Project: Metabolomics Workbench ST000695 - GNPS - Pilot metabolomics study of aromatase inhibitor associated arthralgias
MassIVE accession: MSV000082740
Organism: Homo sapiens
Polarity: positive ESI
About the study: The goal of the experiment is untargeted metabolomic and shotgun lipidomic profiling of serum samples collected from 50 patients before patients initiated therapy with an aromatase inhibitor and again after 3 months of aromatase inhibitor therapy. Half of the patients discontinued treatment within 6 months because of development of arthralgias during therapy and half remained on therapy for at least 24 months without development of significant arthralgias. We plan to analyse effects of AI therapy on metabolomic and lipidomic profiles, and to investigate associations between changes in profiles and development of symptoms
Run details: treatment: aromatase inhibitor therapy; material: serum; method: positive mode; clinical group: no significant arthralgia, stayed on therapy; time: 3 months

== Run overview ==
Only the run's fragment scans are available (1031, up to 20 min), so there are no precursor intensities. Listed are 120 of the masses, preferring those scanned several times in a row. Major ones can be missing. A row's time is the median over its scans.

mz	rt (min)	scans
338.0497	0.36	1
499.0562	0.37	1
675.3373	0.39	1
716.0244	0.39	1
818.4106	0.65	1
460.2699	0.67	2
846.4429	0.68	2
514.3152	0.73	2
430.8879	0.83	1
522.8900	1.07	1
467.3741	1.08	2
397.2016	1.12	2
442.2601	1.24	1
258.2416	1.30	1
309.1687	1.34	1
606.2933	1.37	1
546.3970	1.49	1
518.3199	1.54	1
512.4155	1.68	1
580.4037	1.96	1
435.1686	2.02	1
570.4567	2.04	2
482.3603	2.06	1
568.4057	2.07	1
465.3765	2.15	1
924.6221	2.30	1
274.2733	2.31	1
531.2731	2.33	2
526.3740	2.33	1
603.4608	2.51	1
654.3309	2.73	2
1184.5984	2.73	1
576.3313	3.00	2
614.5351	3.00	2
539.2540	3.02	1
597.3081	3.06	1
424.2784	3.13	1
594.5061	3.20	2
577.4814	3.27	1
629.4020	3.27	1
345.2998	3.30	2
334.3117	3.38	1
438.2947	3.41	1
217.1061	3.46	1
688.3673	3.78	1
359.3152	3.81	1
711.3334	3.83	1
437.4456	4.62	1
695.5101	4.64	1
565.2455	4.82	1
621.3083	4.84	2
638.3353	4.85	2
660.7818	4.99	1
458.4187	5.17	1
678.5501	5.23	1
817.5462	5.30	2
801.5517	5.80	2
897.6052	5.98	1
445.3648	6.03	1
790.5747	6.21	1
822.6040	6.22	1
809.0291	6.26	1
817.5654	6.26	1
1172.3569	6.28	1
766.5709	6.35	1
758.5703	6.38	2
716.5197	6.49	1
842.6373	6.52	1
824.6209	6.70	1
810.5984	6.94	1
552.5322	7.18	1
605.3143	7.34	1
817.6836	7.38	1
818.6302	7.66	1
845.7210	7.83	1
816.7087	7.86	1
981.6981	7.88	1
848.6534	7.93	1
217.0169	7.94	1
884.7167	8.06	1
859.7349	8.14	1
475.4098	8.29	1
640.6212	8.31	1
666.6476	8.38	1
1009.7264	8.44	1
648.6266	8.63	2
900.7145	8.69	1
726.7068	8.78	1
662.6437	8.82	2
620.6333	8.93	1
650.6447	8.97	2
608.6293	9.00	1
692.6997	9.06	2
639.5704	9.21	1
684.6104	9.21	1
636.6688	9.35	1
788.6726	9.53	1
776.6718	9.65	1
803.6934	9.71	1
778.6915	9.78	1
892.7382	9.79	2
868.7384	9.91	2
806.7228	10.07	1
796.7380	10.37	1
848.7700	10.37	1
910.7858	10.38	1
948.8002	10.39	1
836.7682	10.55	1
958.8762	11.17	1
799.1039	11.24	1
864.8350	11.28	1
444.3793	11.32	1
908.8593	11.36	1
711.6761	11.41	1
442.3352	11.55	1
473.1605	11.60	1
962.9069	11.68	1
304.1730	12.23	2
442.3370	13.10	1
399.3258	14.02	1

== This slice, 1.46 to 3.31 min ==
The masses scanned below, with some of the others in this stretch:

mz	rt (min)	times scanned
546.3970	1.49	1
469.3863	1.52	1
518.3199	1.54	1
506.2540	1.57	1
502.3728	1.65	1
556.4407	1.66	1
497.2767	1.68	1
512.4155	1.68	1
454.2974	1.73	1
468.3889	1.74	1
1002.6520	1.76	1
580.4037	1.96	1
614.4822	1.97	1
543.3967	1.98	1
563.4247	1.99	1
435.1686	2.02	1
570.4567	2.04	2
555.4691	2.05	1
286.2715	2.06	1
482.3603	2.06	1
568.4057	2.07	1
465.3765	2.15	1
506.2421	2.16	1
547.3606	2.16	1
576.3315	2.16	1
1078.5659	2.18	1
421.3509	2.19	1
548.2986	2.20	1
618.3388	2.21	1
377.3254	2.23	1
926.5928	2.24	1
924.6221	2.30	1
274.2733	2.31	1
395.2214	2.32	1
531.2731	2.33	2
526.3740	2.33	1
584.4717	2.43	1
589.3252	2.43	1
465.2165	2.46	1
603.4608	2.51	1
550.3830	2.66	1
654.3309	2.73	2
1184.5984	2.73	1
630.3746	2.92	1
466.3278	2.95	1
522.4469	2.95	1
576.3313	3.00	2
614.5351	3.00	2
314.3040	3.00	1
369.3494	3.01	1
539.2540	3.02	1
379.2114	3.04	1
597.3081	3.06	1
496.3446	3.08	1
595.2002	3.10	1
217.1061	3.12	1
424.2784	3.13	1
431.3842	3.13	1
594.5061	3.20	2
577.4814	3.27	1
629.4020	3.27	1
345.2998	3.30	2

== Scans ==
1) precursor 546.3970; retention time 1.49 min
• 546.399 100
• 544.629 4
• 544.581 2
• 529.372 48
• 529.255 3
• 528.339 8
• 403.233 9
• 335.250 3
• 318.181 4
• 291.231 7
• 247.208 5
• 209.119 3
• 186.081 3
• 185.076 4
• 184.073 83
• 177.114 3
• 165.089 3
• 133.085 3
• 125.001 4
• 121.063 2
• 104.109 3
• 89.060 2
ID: Losses from the precursor: NH3 to 529.372. Formula: undetermined. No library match.

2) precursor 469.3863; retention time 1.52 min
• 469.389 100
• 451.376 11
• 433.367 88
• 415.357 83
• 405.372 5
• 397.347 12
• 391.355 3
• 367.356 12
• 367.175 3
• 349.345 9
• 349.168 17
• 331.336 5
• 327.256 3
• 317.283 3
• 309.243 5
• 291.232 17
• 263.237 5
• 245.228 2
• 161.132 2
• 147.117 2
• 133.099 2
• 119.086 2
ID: Likely formula C28H52O5 ([M+H]+, ion C28H53O5+). (p = 0.87).
Assigned peaks:
  263.237 C18H31O+
  309.243 C19H33O3+
  331.336 C24H43+
  349.345 C24H45O+
  367.356 C24H47O2+
  397.347 C28H45O+
  405.372 C27H49O2+ (loss of CH2O2 + H2O)
  415.357 C28H47O2+ (loss of 3 H2O)
  433.367 C28H49O3+ (loss of 2 H2O)
  451.376 C28H51O4+ (loss of H2O)
  469.389 C28H53O5+ precursor

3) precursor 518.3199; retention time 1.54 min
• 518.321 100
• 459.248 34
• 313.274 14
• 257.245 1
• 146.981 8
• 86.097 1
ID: Tentatively the lipid LPC 16:0 (C24H50NO7P, [M+Na]+). (p = 0.64).
Assigned peaks:
  146.981 C2H5NaO4P+
  313.274 C19H37O3+
  459.248 C21H41NaO7P+ (loss of C3H9N)
  518.321 C24H50NNaO7P+ precursor

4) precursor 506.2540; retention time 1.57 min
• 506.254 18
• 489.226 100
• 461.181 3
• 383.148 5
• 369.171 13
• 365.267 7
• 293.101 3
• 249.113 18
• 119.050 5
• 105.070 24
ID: Tentative composition C30H36NO6+. (p = 0.57).
Assigned peaks:
  105.070 C8H9+
  119.050 C8H7O+
  249.113 C14H17O4+
  369.171 C22H25O5+
  383.148 C22H23O6+
  489.226 C30H33O6+ (loss of NH3)
  506.254 C30H36NO6+ precursor

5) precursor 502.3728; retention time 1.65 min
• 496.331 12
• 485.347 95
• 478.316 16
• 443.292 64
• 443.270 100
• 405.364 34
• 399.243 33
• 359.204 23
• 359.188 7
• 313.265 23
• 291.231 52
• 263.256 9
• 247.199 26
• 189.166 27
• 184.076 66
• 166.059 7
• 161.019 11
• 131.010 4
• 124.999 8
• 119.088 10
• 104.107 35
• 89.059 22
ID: Losses from the precursor: NH3 to 485.347. Fragments with one fitting formula: 104.107 C5H14NO+, 89.059 C4H9O2+. Possible markers: 104.107 (choline), 89.059 (polyethylene glycol unit). Formula: undetermined. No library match.

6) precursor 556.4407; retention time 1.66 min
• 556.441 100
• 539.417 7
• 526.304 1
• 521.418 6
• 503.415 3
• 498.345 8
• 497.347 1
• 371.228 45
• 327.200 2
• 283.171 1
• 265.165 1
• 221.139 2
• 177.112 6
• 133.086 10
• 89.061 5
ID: Tentatively Octaethylene glycol monododecyl ether, CCCCCCCCCCCCOCCOCCOCCOCCOCCOCCOCCOCCO or a related isomer (C28H58O9, [M+NH4]+). (p = 0.60). Likely class: Organooxygen compounds.
Assigned peaks:
  89.061 C4H9O2+
  133.086 C6H13O3+
  177.112 C8H17O4+
  327.200 C14H31O8+
  371.228 C16H35O9+
  539.417 C28H59O9+ (loss of NH3)
  556.441 C28H62NO9+ precursor

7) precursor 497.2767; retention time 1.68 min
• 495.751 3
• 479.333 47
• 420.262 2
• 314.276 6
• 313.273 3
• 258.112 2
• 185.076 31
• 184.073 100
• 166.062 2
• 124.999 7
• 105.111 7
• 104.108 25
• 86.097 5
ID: Fragments with one fitting formula: 104.108 C5H14NO+, 86.097 C5H12N+. Possible markers: 104.108 (choline). Formula: undetermined. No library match.

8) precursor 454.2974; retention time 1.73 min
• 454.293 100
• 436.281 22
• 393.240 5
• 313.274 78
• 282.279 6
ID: Tentatively the lipid LPE 16:0 (C21H44NO7P, [M+H]+). (p = 0.61).
Assigned peaks:
  282.279 C18H36NO+
  313.274 C19H37O3+
  393.240 C19H38O6P+ (loss of C2H7NO)
  436.281 C21H43NO6P+ (loss of H2O)
  454.293 C21H45NO7P+ precursor

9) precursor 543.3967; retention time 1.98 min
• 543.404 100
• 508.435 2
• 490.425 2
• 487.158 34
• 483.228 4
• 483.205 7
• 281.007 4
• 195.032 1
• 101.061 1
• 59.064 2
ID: Tentative composition C32H56NaO5+. This ion alone may not settle the call.

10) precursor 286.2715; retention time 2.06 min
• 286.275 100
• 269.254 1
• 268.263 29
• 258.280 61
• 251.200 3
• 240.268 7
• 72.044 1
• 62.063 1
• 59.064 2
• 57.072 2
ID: Likely formula C17H35NO2 ([M+H]+, ion C17H36NO2+). (p = 0.94).
Assigned peaks:
  240.268 C16H34N+ (loss of CH2O2)
  258.280 C16H36NO+ (loss of CO)
  268.263 C17H34NO+ (loss of H2O)
  286.275 C17H36NO2+ precursor

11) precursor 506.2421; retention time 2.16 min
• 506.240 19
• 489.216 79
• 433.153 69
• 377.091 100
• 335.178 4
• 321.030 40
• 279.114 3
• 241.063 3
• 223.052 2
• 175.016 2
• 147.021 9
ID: Likely formula C23H38O7P2 ([M+NH4]+, ion C23H42NO7P2+). (p = 0.81).
Assigned peaks:
  147.021 C5H8O3P+
  321.030 C11H15O7P2+
  377.091 C15H23O7P2+
  433.153 C19H31O7P2+ (loss of C4H11N)
  489.216 C23H39O7P2+ (loss of NH3)
  506.240 C23H42NO7P2+ precursor
Chance of each structure for C23H38O7P2 [M+NH4]+:
  0.18 CC(C)(C)c1cc(C(C)(C)C)c(OP2OCC3(CO2)COP(=O)(O)OC3)c(C(C)(C)C)c1 (in silico)
  0.82 other

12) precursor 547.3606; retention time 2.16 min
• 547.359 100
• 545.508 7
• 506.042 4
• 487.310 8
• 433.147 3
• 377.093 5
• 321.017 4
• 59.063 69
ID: Tentative composition C27H56KO8+. This ion alone may not settle the call.

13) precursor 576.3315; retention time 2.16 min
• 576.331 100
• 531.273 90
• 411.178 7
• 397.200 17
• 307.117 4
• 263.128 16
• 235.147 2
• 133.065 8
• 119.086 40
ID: Losses from the precursor: C2H7N to 531.273. Fragments with one fitting formula: 119.086 C9H11+. Ranked ion formulas (unconfirmed): C35H46NO6+, score 0.18. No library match.

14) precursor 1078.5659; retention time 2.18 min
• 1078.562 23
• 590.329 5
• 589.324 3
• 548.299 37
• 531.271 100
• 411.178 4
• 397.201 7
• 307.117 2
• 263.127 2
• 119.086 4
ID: Tentative composition C66H80NO12+. This ion alone may not settle the call. Some main peaks are unassigned, so the spectrum may be mixed.

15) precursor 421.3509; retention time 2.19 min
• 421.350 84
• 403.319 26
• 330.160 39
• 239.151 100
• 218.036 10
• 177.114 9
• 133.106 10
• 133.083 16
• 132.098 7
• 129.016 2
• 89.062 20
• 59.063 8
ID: Tentative composition C23H49O6+.

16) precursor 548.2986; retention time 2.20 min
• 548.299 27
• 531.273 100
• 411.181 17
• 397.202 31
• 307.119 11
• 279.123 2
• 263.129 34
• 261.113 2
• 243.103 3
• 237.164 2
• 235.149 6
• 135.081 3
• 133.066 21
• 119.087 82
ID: Likely formula C33H38O6 ([M+NH4]+, ion C33H42NO6+). (p = 0.90).
Assigned peaks:
  119.087 C9H11+
  133.066 C9H9O+
  235.149 C18H19+
  263.129 C15H19O4+
  307.119 C16H19O6+
  397.202 C24H29O5+
  411.181 C24H27O6+
  531.273 C33H39O6+ (loss of NH3)
  548.299 C33H42NO6+ precursor

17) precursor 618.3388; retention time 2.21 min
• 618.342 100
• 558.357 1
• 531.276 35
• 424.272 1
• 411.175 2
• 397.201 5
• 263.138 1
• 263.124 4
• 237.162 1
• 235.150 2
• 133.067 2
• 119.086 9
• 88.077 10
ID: Fragments with one fitting formula: 119.086 C9H11+, 88.077 C4H10NO+. Formula: undetermined. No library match.

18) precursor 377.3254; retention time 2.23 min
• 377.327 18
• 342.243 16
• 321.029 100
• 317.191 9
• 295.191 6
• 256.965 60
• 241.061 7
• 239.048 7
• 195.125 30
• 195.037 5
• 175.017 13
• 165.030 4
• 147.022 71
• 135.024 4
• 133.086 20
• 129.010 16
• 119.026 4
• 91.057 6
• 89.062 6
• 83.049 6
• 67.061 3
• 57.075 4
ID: Tentative composition C21H45O5+.

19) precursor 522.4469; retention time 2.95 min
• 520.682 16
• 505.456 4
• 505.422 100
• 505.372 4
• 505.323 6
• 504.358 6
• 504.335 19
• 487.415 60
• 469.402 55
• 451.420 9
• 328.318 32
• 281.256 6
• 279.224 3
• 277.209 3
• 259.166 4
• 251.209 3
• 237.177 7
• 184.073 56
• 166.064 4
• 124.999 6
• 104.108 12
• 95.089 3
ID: Losses from the precursor: NH3 to 505.422. Fragments with one fitting formula: 104.108 C5H14NO+. Formula: undetermined. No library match.

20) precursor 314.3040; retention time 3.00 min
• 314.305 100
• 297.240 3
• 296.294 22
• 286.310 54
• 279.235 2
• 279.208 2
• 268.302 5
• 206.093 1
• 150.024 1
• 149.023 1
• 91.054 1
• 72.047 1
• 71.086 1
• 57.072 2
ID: Likely formula C19H39NO2 ([M+H]+, ion C19H40NO2+). (p = 0.81).
Assigned peaks:
  268.302 C18H38N+ (loss of CH2O2)
  286.310 C18H40NO+ (loss of CO)
  296.294 C19H38NO+ (loss of H2O)
  314.305 C19H40NO2+ precursor

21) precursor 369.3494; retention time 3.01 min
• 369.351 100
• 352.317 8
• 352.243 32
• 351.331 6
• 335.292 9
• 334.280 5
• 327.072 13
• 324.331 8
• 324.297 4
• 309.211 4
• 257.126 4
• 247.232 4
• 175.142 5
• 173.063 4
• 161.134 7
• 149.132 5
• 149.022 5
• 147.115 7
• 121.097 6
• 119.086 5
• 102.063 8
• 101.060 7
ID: Losses from the precursor: CH3NO to 324.331. Formula: undetermined. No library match.

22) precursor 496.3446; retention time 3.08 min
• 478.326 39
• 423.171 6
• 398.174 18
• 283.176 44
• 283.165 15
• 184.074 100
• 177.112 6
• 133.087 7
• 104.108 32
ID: Composition C24H51NO7P+; not identified further. (p = 1.00). Likely class: Glycerophospholipids.
Assigned peaks:
  104.108 C5H14NO+
  184.074 C5H15NO4P+
  283.165 C12H28O5P+
  478.326 C24H49NO6P+ (loss of H2O)

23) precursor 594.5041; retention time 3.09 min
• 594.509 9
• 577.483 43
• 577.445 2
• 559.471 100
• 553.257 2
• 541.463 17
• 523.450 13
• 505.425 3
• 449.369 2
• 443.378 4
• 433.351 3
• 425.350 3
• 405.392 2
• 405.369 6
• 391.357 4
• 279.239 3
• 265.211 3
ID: Tentative composition C36H68NO5+. (p = 0.69).
Assigned peaks:
  523.450 C36H59O2+
  541.463 C36H61O3+ (loss of 2 H2O + NH3)
  559.471 C36H63O4+ (loss of H2O + NH3)
  577.483 C36H65O5+ (loss of NH3)
  594.509 C36H68NO5+ precursor

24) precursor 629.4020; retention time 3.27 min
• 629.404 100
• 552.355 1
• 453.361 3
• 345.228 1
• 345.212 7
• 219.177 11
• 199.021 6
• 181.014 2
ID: Likely formula C35H58O8 ([M+Na]+, ion C35H58NaO8+). (p = 0.90). Likely class: Prenol lipids. This ion alone may not settle the call.
Assigned peaks:
  181.014 C8H5O5+
  199.021 C6H8NaO6+
  219.177 C15H23O+
  453.361 C27H49O5+
  629.404 C35H58NaO8+ precursor

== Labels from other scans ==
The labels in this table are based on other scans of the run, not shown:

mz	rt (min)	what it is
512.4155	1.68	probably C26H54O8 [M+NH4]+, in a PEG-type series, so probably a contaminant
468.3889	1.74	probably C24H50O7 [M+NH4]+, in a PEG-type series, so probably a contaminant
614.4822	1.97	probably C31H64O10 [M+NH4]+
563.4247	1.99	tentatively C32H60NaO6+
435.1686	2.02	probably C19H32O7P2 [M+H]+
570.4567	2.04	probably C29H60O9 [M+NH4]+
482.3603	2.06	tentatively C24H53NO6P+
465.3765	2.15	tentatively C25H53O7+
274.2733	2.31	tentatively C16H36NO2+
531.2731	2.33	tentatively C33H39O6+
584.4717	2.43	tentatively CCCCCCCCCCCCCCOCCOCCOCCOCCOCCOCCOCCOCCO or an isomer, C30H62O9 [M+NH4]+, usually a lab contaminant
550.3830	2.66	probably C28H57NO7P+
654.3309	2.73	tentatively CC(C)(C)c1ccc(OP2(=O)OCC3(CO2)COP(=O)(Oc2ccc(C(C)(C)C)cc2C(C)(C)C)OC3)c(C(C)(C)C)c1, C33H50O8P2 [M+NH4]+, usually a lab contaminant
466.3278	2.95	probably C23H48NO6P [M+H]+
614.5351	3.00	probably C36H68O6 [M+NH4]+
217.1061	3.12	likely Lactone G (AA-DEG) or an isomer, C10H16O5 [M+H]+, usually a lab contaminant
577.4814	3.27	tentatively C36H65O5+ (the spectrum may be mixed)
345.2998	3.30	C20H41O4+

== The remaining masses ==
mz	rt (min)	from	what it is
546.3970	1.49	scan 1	no label
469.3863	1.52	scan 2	probably C28H52O5 [M+H]+
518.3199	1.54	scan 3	tentatively LPC 16:0, C24H50NO7P [M+Na]+
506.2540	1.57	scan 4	tentatively C30H36NO6+
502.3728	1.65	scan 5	no label
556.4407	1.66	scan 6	tentatively Octaethylene glycol monododecyl ether or an isomer, C28H58O9 [M+NH4]+, usually a lab contaminant
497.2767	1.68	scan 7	no label
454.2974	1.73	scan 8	tentatively LPE 16:0, C21H44NO7P [M+H]+
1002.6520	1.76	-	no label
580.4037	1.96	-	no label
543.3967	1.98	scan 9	tentatively C32H56NaO5+
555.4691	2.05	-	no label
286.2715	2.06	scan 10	probably C17H35NO2 [M+H]+
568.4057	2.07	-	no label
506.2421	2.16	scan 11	probably C23H38O7P2 [M+NH4]+
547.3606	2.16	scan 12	tentatively C27H56KO8+
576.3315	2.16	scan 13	no label
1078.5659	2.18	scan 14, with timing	probably [2M+NH4]+ of the molecule that gives 548.2986 (C33H38O6)
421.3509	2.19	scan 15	tentatively C23H49O6+
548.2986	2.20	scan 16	probably C33H38O6 [M+NH4]+
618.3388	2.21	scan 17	no label
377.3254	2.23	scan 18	tentatively C21H45O5+
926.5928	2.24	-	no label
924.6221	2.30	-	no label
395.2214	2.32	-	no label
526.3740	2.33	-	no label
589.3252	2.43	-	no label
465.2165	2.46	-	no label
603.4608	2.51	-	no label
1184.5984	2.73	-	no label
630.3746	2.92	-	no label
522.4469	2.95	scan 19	no label
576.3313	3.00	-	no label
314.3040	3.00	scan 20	probably C19H39NO2 [M+H]+
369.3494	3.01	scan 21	no label
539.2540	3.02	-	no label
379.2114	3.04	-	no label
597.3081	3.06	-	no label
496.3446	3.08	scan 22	C24H51NO7P+
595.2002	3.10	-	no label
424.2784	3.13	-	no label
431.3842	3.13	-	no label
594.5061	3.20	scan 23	tentatively C36H68NO5+
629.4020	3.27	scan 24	probably C35H58O8 [M+Na]+

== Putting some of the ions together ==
- At 2.20 min, 2 masses probably come from one molecule, C33H38O6: 548.2986 [M+NH4]+ and 1078.5659 [2M+NH4]+.